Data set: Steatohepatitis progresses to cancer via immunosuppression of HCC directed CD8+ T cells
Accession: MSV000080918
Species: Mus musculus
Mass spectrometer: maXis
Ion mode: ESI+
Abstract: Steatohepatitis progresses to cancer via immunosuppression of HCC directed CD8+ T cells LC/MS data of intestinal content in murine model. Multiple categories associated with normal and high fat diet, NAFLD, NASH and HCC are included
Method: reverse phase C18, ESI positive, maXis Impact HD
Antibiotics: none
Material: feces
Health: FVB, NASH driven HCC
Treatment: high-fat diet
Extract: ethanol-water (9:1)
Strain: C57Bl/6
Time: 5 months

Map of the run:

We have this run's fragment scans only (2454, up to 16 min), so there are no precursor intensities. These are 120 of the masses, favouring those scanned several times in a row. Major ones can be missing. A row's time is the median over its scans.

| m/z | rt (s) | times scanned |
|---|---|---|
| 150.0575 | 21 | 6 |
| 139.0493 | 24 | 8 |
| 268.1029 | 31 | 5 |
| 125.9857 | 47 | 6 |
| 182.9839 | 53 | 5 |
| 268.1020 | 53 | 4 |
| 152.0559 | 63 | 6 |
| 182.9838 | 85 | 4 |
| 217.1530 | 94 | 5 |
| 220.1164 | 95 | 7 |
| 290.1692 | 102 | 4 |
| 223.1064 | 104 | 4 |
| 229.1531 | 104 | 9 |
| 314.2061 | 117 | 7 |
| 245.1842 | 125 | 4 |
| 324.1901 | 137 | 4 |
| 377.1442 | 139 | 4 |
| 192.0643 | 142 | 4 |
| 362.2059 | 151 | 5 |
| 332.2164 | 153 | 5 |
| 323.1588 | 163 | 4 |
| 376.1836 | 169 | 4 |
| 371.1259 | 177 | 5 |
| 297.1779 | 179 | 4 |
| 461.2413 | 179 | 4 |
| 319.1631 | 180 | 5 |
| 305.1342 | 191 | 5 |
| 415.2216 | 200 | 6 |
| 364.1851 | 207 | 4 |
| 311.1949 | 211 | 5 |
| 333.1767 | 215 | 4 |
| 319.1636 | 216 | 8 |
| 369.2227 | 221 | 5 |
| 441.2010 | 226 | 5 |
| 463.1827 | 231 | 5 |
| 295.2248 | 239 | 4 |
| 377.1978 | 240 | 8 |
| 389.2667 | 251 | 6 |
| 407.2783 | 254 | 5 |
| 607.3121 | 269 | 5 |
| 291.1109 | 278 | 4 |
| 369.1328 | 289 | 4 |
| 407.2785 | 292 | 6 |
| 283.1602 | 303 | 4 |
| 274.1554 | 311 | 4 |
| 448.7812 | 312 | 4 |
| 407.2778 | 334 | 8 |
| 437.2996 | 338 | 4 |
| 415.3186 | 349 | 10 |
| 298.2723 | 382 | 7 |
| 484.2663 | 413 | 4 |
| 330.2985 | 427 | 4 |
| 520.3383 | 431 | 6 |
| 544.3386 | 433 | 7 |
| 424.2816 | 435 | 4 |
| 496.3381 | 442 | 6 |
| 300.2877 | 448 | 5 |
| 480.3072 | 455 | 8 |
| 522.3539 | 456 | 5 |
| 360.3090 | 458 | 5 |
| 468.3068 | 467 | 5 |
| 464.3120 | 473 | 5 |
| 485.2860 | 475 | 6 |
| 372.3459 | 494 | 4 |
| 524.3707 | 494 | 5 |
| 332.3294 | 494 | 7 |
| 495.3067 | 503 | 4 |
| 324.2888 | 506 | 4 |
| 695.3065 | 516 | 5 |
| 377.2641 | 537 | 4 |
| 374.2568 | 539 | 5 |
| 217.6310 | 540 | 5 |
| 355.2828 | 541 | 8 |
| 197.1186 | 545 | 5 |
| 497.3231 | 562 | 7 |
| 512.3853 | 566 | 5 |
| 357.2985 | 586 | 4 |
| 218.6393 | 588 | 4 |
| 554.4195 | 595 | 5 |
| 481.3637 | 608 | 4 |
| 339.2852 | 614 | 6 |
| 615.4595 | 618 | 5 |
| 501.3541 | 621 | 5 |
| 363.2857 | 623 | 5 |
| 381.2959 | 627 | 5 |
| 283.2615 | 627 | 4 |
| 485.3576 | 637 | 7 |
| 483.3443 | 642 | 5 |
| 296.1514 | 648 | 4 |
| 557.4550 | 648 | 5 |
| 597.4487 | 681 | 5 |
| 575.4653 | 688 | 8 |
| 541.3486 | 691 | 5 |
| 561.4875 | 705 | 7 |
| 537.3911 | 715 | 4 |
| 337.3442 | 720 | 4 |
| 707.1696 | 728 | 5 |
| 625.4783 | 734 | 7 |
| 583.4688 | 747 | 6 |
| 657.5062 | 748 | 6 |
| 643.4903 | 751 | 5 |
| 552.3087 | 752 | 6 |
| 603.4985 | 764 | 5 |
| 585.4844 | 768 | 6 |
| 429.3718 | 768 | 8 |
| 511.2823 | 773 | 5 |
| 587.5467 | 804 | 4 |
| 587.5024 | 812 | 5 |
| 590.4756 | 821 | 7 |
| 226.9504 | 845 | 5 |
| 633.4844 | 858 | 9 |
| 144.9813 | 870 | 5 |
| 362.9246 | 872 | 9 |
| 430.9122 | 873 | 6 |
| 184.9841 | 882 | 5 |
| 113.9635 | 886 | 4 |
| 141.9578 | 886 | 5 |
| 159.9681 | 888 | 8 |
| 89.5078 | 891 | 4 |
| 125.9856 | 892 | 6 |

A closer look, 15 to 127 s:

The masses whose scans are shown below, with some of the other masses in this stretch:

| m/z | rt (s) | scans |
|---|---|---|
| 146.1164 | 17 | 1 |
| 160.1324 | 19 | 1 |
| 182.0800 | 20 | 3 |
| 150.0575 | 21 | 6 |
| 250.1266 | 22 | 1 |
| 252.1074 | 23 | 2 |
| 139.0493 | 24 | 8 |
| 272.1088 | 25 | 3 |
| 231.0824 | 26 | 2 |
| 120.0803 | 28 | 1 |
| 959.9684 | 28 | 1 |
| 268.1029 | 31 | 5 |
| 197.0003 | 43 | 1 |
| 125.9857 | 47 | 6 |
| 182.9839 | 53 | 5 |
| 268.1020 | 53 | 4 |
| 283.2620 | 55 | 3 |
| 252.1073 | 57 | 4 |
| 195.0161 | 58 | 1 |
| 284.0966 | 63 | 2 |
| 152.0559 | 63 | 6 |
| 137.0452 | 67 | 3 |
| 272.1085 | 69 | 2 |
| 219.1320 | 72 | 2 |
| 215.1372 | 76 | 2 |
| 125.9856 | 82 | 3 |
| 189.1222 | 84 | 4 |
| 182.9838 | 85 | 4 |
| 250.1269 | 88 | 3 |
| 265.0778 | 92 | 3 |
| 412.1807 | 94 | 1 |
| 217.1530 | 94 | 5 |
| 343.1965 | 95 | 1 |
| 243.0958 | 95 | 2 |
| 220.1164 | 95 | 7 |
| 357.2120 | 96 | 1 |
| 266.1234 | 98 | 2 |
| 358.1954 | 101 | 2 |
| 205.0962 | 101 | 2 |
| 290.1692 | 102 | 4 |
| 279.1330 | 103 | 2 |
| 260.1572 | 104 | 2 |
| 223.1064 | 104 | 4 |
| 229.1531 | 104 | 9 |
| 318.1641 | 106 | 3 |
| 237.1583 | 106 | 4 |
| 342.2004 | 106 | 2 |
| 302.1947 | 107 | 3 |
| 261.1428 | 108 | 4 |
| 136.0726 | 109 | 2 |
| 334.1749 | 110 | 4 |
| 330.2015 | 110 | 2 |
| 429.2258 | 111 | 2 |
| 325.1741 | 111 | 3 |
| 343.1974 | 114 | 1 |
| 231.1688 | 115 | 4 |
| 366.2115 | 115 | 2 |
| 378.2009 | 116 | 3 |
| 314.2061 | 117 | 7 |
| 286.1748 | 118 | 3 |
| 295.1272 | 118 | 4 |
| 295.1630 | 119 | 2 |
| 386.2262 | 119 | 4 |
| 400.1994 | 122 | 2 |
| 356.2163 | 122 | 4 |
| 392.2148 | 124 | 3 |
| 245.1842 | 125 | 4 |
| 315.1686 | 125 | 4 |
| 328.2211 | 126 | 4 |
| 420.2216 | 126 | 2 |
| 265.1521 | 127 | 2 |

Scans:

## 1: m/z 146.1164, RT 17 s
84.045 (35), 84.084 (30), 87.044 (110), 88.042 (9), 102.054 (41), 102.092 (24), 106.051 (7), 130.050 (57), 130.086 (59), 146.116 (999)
Composition C7H16NO2+; not identified further.
Peak formulas, by exact mass:
- 146.116 C7H16NO2+ precursor
- 130.086 C6H12NO2+ (CH4 lost)
- 102.092 C5H12NO+ (C2H4O lost)
- 102.054 C4H8NO2+ (C3H8 lost)
- 87.044 C4H7O2+ (C3H9N lost)
- 84.045 C4H6NO+

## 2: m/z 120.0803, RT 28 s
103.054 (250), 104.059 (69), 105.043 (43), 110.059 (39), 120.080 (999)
Composition C8H10N+; not identified further.
Peak formulas, by exact mass:
- 120.080 C8H10N+ precursor
- 103.054 C8H7+ (NH3 lost)

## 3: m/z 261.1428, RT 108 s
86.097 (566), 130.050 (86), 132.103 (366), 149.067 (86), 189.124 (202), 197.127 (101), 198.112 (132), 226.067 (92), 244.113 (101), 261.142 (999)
Tentatively gamma-Glutamylleucine, CC(C)CC(NC(=O)CCC(N)C(=O)O)C(=O)O or a related isomer (C11H20N2O5, [M+H]+). Likely class: Carboxylic acids and derivatives.
Peak formulas, by exact mass:
- 261.142 C11H21N2O5+ precursor
- 198.112 C10H16NO3+ (CH5NO2 lost)
- 197.127 C10H17N2O2+ (CH2O2 + H2O lost)
- 189.124 C8H17N2O3+ (C3H4O2 lost)
- 132.103 C6H14NO2+
- 130.050 C5H8NO3+
- 86.097 C5H12N+
Structure candidates for C11H20N2O5 [M+H]+, most likely first:
- gamma-Glutamylleucine, CC(C)CC(NC(=O)CCC(N)C(=O)O)C(=O)O: 0.34
- gamma-Glu-Ile, CCC(C)C(NC(=O)CCC(N)C(=O)O)C(=O)O: 0.22
- 2-[[(4S)-4-amino-4-carboxybutanoyl]amino]hexanoic acid, CCCCC(NC(=O)CCC(N)C(=O)O)C(=O)O: 0.04
- Glu-Leu, CC(C)CC(NC(=O)C(N)CCC(=O)O)C(=O)O: 0.04
- something else: 0.36

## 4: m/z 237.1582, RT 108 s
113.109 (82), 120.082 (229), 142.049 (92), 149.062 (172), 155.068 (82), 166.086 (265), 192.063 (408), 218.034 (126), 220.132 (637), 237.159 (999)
Composition C13H21N2O2+; not identified further. A better scan would help confirm this.

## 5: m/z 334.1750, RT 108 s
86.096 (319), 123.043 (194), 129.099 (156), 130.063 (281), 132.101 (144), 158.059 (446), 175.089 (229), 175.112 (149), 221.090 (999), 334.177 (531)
Ion C17H24N3O4+, likely [M+H]+ of C17H23N3O4; structure open. A better scan would help confirm this.
Peak formulas, by exact mass:
- 334.177 C17H24N3O4+ precursor
- 221.090 C11H13N2O3+
- 175.112 C12H15O+
- 158.059 C10H8NO+
- 132.101 C6H14NO2+
- 130.063 C9H8N+
- 123.043 C7H7O2+
- 86.096 C5H12N+

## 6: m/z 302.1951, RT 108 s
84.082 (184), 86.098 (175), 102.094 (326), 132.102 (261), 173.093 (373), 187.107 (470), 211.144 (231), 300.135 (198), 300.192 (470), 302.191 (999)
Tentative composition C15H28NO5+. The call may need more than this one scan. Some main peaks are unassigned, so the spectrum may be mixed.

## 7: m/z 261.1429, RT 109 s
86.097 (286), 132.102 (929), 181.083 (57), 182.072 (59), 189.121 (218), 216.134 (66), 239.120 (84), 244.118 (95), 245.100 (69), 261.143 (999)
Tentatively gamma-Glutamylleucine, CC(C)CC(NC(=O)CCC(N)C(=O)O)C(=O)O or a related isomer (C11H20N2O5, [M+H]+). Likely class: Carboxylic acids and derivatives.
Peak formulas, by exact mass:
- 261.143 C11H21N2O5+ precursor
- 244.118 C11H18NO5+ (NH3 lost)
- 189.121 C8H17N2O3+ (C3H4O2 lost)
- 181.083 C5H13N2O5+ (C6H8 lost)
- 132.102 C6H14NO2+
- 86.097 C5H12N+
Structure candidates for C11H20N2O5 [M+H]+, most likely first:
- gamma-Glutamylleucine, CC(C)CC(NC(=O)CCC(N)C(=O)O)C(=O)O: 0.43
- gamma-Glu-Ile, CCC(C)C(NC(=O)CCC(N)C(=O)O)C(=O)O: 0.11
- 2-[[(4S)-4-amino-4-carboxybutanoyl]amino]hexanoic acid, CCCCC(NC(=O)CCC(N)C(=O)O)C(=O)O: 0.06
- something else: 0.40

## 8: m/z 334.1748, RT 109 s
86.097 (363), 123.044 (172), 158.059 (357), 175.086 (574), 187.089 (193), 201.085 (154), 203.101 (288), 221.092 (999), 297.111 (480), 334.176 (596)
Ion C17H24N3O4+, likely [M+H]+ of C17H23N3O4; structure open. A better scan would help confirm this.
Peak formulas, by exact mass:
- 334.176 C17H24N3O4+ precursor
- 221.092 C11H13N2O3+
- 203.101 C8H15N2O4+
- 201.085 C8H13N2O4+
- 175.086 C10H11N2O+
- 158.059 C10H8NO+
- 123.044 C7H7O2+
- 86.097 C5H12N+

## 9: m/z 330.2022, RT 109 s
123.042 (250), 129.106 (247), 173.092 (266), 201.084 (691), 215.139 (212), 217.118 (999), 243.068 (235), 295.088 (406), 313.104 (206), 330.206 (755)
No formula scored well. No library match.

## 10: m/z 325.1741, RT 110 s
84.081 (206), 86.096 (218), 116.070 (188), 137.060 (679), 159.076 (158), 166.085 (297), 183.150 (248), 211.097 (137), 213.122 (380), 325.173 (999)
Low-mass fragments fit 116.070 C5H10NO2+, 86.096 C5H12N+, 84.081 C5H10N+. Candidate ion formulas, none certain: C16H25N2O5+ 0.29. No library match.

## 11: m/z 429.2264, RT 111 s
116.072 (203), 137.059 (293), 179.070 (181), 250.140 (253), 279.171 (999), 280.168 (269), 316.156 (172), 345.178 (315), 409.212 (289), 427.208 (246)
No formula scored well. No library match.

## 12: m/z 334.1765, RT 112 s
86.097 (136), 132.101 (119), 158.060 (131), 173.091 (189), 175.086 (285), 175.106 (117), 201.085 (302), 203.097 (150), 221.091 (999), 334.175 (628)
Ion C17H24N3O4+, likely [M+H]+ of C17H23N3O4; structure open. A better scan would help confirm this.
Peak formulas, by exact mass:
- 334.175 C17H24N3O4+ precursor
- 221.091 C11H13N2O3+
- 201.085 C8H13N2O4+
- 175.106 C7H15N2O3+
- 175.086 C10H11N2O+
- 173.091 C7H13N2O3+
- 158.060 C10H8NO+
- 132.101 C6H14NO2+
- 86.097 C5H12N+

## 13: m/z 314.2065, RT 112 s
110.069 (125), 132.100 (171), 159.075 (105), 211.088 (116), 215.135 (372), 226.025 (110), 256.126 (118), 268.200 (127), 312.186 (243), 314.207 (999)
Composition C15H28N3O4+; not identified further. A better scan would help confirm this.

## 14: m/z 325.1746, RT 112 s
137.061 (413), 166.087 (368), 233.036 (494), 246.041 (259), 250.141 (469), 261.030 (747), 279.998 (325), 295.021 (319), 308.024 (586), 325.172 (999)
Mass differences fit C2H5NO2 to 250.141. No formula scored well. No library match.

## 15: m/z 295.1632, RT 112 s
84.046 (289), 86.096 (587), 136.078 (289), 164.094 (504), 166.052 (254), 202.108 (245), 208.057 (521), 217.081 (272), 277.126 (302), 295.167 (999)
Tentative composition C15H23N2O4+. A better scan would help confirm this.

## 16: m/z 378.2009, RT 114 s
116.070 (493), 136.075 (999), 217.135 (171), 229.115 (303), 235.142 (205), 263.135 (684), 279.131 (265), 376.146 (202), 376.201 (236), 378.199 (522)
Tentative composition C19H28N3O5+.
Peak formulas, by exact mass:
- 378.199 C19H28N3O5+ precursor
- 279.131 C14H19N2O4+ (C5H9NO lost)
- 263.135 C14H19N2O3+
- 235.142 C13H19N2O2+
- 229.115 C10H17N2O4+
- 217.135 C13H17N2O+
- 136.075 C8H10NO+
- 116.070 C5H10NO2+
Structure candidates for C19H27N3O5 [M+H]+, most likely first:
- Val-Tyr-Pro, CC(C)C(N)C(=O)NC(Cc1ccc(O)cc1)C(=O)N1CCCC1C(=O)O: 0.38
- Tyr-Val-Pro, CC(C)C(NC(=O)C(N)Cc1ccc(O)cc1)C(=O)N1CCCC1C(=O)O: 0.08
- something else: 0.54

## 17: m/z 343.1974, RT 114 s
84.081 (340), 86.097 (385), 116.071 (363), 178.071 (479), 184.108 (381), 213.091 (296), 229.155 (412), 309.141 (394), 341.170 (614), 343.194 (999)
Tentative composition C15H27N4O5+. A better scan would help confirm this.
Peak formulas, by exact mass:
- 343.194 C15H27N4O5+ precursor
- 229.155 C11H21N2O3+
- 184.108 C8H14N3O2+
- 178.071 C6H12NO5+
- 116.071 C5H10NO2+
- 86.097 C5H12N+
- 84.081 C5H10N+
Structure candidates for C15H26N4O5 [M+H]+, most likely first:
- Asn-Pro-Ile, CCC(C)C(NC(=O)C1CCCN1C(=O)C(N)CC(N)=O)C(=O)O: 0.14
- Asn-Pro-Leu, CC(C)CC(NC(=O)C1CCCN1C(=O)C(N)CC(N)=O)C(=O)O: 0.04
- something else: 0.82

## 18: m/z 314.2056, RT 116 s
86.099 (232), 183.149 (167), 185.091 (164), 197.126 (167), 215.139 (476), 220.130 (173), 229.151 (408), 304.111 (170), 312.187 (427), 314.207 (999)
Composition C15H28N3O4+; not identified further. A better scan would help confirm this.

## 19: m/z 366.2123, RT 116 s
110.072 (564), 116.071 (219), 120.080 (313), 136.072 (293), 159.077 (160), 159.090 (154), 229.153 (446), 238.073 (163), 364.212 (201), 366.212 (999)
Tentative composition C17H28N5O4+.
Peak formulas, by exact mass:
- 366.212 C17H28N5O4+ precursor
- 229.153 C11H21N2O3+
- 159.090 C10H11N2+
- 159.077 C6H11N2O3+
- 136.072 C3H10N3O3+
- 120.080 C8H10N+
- 116.071 C5H10NO2+
Structure candidates for C17H27N5O4 [M+H]+, most likely first:
- CC(C)CC(NC(=O)C1CCCN1C(=O)C(N)Cc1cnc[nH]1)C(=O)O: 0.06
- CCC(C)C(NC(=O)C(N)Cc1cnc[nH]1)C(=O)N1CCCC1C(=O)O: 0.05
- CC(C)CC(NC(=O)C(N)Cc1cnc[nH]1)C(=O)N1CCCC1C(=O)O: 0.04
- CCC(C)C(N)C(=O)NC(Cc1cnc[nH]1)C(=O)N1CCCC1C(=O)O: 0.03
- something else: 0.82

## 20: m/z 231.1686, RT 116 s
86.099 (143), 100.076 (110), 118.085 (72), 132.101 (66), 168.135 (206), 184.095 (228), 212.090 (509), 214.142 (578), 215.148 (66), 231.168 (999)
Composition C11H23N2O3+; not identified further. A better scan would help confirm this.

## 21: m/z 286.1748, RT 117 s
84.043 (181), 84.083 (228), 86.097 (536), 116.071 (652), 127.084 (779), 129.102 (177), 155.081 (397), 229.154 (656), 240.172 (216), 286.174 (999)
Ion C13H24N3O4+, likely [M+H]+ of C13H23N3O4; structure open.
Peak formulas, by exact mass:
- 286.174 C13H24N3O4+ precursor
- 240.172 C12H22N3O2+ (CH2O2 lost)
- 229.154 C11H21N2O3+ (C2H3NO lost)
- 155.081 C7H11N2O2+
- 129.102 C6H13N2O+
- 127.084 C6H11N2O+
- 116.071 C5H10NO2+
- 86.097 C5H12N+
- 84.043 C4H6NO+
Structure candidates for C13H23N3O4 [M+H]+, most likely first:
- Gly-Pro-Ile, CCC(C)C(NC(=O)C1CCCN1C(=O)CN)C(=O)O: 0.09
- Gly-Pro-Leu, CC(C)CC(NC(=O)C1CCCN1C(=O)CN)C(=O)O: 0.04
- CC(C)CC(N)C(=O)NCC(=O)N1CCCC1C(=O)O: 0.04
- something else: 0.83

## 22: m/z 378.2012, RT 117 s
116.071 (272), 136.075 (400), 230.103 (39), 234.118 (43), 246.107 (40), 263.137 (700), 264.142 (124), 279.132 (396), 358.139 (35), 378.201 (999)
Tentatively Val-Tyr-Pro, CC(C)C(N)C(=O)NC(Cc1ccc(O)cc1)C(=O)N1CCCC1C(=O)O or a related isomer (C19H27N3O5, [M+H]+). Likely class: Carboxylic acids and derivatives.
Peak formulas, by exact mass:
- 378.201 C19H28N3O5+ precursor
- 279.132 C14H19N2O4+ (C5H9NO lost)
- 263.137 C14H19N2O3+
- 246.107 C9H16N3O5+
- 230.103 C10H16NO5+
- 136.075 C8H10NO+
- 116.071 C5H10NO2+
Structure candidates for C19H27N3O5 [M+H]+, most likely first:
- Val-Tyr-Pro, CC(C)C(N)C(=O)NC(Cc1ccc(O)cc1)C(=O)N1CCCC1C(=O)O: 0.13
- NCCCCC(=O)NC(Cc1ccc(O)cc1)C(=O)N1CCCC1C(=O)O (in silico): 0.11
- Tyr-Val-Pro, CC(C)C(NC(=O)C(N)Cc1ccc(O)cc1)C(=O)N1CCCC1C(=O)O: 0.07
- something else: 0.69

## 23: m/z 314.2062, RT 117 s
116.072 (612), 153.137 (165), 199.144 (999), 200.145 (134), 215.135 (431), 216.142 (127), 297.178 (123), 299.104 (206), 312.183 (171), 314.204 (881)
Tentative composition C15H28N3O4+.

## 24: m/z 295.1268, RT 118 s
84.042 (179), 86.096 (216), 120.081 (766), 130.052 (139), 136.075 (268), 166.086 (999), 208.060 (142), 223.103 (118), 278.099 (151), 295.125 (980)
Tentatively Glutamylphenylalanine, NC(CCC(=O)NC(Cc1ccccc1)C(=O)O)C(=O)O (C14H18N2O5, [M+H]+). Likely class: Carboxylic acids and derivatives.
Peak formulas, by exact mass:
- 295.125 C14H19N2O5+ precursor
- 278.099 C14H16NO5+ (NH3 lost)
- 208.060 C10H10NO4+ (C4H9NO lost)
- 166.086 C9H12NO2+
- 136.075 C8H10NO+
- 120.081 C8H10N+
- 86.096 C5H12N+
Structure candidates for C14H18N2O5 [M+H]+, most likely first:
- Glutamylphenylalanine, NC(CCC(=O)NC(Cc1ccccc1)C(=O)O)C(=O)O: 0.58
- 4-amino-4-[(1-carboxy-2-phenylethyl)carbamoyl]butanoic acid, NC(CCC(=O)O)C(=O)NC(Cc1ccccc1)C(=O)O: 0.08
- something else: 0.34

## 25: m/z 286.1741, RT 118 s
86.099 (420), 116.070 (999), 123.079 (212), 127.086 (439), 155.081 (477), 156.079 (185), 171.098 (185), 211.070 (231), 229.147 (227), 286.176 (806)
Tentative composition C13H24N3O4+.
Peak formulas, by exact mass:
- 286.176 C13H24N3O4+ precursor
- 156.079 C11H10N+
- 155.081 C7H11N2O2+
- 127.086 C6H11N2O+
- 123.079 C8H11O+
- 116.070 C5H10NO2+
Structure candidates for C13H23N3O4 [M+H]+, most likely first:
- Ile-Gly-Pro, CCC(C)C(N)C(=O)NCC(=O)N1CCCC1C(=O)O: 0.31
- CC(C)CC(N)C(=O)NCC(=O)N1CCCC1C(=O)O: 0.17
- something else: 0.52

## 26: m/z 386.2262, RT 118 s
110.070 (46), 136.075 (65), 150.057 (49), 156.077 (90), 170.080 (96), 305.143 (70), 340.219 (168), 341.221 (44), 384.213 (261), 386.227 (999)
Tentative composition C18H32N3O6+. A better scan would help confirm this.
Peak formulas, by exact mass:
- 386.227 C18H32N3O6+ precursor
- 340.219 C17H30N3O4+ (CH2O2 lost)
- 170.080 C8H12NO3+
- 136.075 C8H10NO+
- 110.070 C5H8N3+

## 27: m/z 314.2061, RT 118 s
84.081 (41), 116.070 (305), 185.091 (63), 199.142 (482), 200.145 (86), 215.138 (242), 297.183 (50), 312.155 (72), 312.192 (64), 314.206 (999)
Tentative composition C15H28N3O4+.
Peak formulas, by exact mass:
- 314.206 C15H28N3O4+ precursor
- 215.138 C10H19N2O3+ (C5H9NO lost)
- 199.142 C10H19N2O2+
- 185.091 C8H13N2O3+
- 116.070 C5H10NO2+
- 84.081 C5H10N+

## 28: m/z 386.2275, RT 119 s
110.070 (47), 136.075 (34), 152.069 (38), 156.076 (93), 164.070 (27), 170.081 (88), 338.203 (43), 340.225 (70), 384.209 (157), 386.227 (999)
Tentative composition C18H32N3O6+. A better scan would help confirm this.
Peak formulas, by exact mass:
- 386.227 C18H32N3O6+ precursor
- 340.225 C17H30N3O4+ (CH2O2 lost)
- 338.203 C17H28N3O4+ (CH4O2 lost)
- 170.081 C8H12NO3+
- 164.070 C9H10NO2+
- 156.076 C6H10N3O2+
- 152.069 C8H10NO2+
- 136.075 C8H10NO+
- 110.070 C5H8N3+

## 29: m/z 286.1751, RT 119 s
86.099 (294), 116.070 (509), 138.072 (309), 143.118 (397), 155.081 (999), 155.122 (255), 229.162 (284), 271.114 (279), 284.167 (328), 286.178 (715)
Tentative composition C13H24N3O4+. A better scan would help confirm this.

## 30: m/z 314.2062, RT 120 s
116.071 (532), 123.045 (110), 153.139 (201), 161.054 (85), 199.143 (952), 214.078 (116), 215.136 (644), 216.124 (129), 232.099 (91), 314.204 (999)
Composition C15H28N3O4+; not identified further. A better scan would help confirm this.
Peak formulas, by exact mass:
- 314.204 C15H28N3O4+ precursor
- 215.136 C10H19N2O3+ (C5H9NO lost)
- 199.143 C10H19N2O2+
- 161.054 C5H9N2O4+
- 153.139 C9H17N2+
- 123.045 C7H7O2+
- 116.071 C5H10NO2+

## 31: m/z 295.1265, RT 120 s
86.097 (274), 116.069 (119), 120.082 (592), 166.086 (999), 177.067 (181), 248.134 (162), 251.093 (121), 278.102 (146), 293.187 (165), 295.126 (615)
Tentatively Glutamylphenylalanine, NC(CCC(=O)NC(Cc1ccccc1)C(=O)O)C(=O)O (C14H18N2O5, [M+H]+). Likely class: Carboxylic acids and derivatives.
Peak formulas, by exact mass:
- 295.126 C14H19N2O5+ precursor
- 278.102 C14H16NO5+ (NH3 lost)
- 166.086 C9H12NO2+
- 120.082 C8H10N+
- 116.069 C5H10NO2+
- 86.097 C5H12N+
Structure candidates for C14H18N2O5 [M+H]+, most likely first:
- Glutamylphenylalanine, NC(CCC(=O)NC(Cc1ccccc1)C(=O)O)C(=O)O: 0.58
- something else: 0.42

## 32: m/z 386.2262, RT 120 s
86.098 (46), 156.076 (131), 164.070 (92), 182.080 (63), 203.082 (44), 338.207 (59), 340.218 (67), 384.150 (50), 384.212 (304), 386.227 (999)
Tentative composition C18H32N3O6+. A better scan would help confirm this.
Peak formulas, by exact mass:
- 386.227 C18H32N3O6+ precursor
- 340.218 C17H30N3O4+ (CH2O2 lost)
- 338.207 C17H28N3O4+ (CH4O2 lost)
- 203.082 C11H11N2O2+
- 182.080 C9H12NO3+
- 164.070 C9H10NO2+
- 156.076 C6H10N3O2+
- 86.098 C5H12N+

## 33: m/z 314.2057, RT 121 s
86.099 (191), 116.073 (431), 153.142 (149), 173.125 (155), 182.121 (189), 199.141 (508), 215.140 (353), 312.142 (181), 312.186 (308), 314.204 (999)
Composition C15H28N3O4+; not identified further. A better scan would help confirm this.

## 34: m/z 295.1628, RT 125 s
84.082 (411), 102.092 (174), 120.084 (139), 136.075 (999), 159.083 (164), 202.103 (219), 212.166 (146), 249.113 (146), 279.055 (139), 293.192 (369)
Composition C15H23N2O4+; not identified further. A better scan would help confirm this.

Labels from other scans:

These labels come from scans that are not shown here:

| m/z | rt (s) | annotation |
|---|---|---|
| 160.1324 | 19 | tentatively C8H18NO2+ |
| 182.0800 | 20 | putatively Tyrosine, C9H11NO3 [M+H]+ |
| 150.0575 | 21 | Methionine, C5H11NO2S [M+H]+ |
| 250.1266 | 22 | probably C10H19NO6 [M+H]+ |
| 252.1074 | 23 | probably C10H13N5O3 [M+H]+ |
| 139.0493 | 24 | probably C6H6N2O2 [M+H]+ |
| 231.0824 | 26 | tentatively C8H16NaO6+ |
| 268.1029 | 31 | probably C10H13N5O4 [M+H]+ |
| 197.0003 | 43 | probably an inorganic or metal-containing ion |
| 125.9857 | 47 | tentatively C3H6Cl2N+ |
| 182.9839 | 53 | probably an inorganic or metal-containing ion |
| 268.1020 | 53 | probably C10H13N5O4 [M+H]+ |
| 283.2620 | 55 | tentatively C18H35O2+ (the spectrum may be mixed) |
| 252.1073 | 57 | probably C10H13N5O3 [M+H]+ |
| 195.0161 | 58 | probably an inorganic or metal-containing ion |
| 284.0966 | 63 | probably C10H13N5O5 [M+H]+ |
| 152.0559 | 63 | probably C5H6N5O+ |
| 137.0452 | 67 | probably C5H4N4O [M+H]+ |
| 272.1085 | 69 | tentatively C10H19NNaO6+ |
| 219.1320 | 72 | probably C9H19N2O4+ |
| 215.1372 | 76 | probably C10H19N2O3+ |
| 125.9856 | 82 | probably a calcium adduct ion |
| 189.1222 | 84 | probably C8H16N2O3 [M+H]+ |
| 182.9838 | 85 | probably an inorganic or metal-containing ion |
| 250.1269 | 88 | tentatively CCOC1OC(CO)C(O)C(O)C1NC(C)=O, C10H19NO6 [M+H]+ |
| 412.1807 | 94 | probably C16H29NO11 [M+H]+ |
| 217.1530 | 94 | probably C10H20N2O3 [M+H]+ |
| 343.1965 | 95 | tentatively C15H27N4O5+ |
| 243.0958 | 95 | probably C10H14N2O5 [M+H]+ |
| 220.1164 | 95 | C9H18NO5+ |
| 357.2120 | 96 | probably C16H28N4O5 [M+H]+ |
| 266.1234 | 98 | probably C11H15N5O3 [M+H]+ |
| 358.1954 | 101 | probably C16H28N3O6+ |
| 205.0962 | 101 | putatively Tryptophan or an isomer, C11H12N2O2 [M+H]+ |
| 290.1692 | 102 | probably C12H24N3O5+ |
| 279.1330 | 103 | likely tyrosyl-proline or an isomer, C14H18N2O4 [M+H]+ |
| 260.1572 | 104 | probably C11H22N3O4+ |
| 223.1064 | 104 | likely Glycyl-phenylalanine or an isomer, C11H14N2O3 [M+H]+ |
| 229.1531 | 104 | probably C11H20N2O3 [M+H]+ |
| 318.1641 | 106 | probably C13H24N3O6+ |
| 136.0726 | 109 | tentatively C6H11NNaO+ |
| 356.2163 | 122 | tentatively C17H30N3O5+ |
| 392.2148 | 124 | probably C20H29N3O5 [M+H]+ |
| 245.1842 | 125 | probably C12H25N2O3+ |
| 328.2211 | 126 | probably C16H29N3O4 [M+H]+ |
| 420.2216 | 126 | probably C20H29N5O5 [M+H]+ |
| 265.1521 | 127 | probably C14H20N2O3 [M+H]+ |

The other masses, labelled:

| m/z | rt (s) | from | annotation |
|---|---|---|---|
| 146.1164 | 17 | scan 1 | C7H16NO2+ |
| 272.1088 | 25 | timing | probably [M+Na]+ of the molecule that gives 250.1266 (C10H19NO6) |
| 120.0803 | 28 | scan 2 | C8H10N+ |
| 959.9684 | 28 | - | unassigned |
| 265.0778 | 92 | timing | probably [M+Na]+ of the molecule that gives 243.0958 (C10H14N2O5) |
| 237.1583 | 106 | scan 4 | probably C13H21N2O2+ |
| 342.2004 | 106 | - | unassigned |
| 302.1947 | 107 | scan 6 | tentatively C15H28NO5+ (the spectrum may be mixed) |
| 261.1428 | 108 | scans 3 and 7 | tentatively gamma-Glutamylleucine or an isomer, C11H20N2O5 [M+H]+ |
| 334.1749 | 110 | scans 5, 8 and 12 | probably C17H23N3O4 [M+H]+ |
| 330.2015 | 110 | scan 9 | unassigned |
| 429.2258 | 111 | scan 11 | unassigned |
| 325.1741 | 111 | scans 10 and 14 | unassigned |
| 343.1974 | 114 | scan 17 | tentatively C15H27N4O5+ |
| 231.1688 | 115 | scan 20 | probably C11H23N2O3+ |
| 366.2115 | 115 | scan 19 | tentatively C17H28N5O4+ |
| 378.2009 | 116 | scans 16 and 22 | tentatively Val-Tyr-Pro or an isomer, C19H27N3O5 [M+H]+ |
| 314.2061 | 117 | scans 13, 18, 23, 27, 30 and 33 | probably C15H28N3O4+ |
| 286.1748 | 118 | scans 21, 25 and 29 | probably C13H23N3O4 [M+H]+ |
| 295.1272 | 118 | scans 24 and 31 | tentatively Glutamylphenylalanine, C14H18N2O5 [M+H]+ |
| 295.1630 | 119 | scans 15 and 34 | tentatively C15H23N2O4+ |
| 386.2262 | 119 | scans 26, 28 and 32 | tentatively C18H32N3O6+ |
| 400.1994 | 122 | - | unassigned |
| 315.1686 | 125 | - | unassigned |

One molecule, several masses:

- At 22 s, 2 masses probably come from one molecule, C10H19NO6: 250.1266 [M+H]+ and 272.1088 [M+Na]+.
- At 95 s, 2 masses probably come from one molecule, C10H14N2O5: 243.0958 [M+H]+ and 265.0778 [M+Na]+.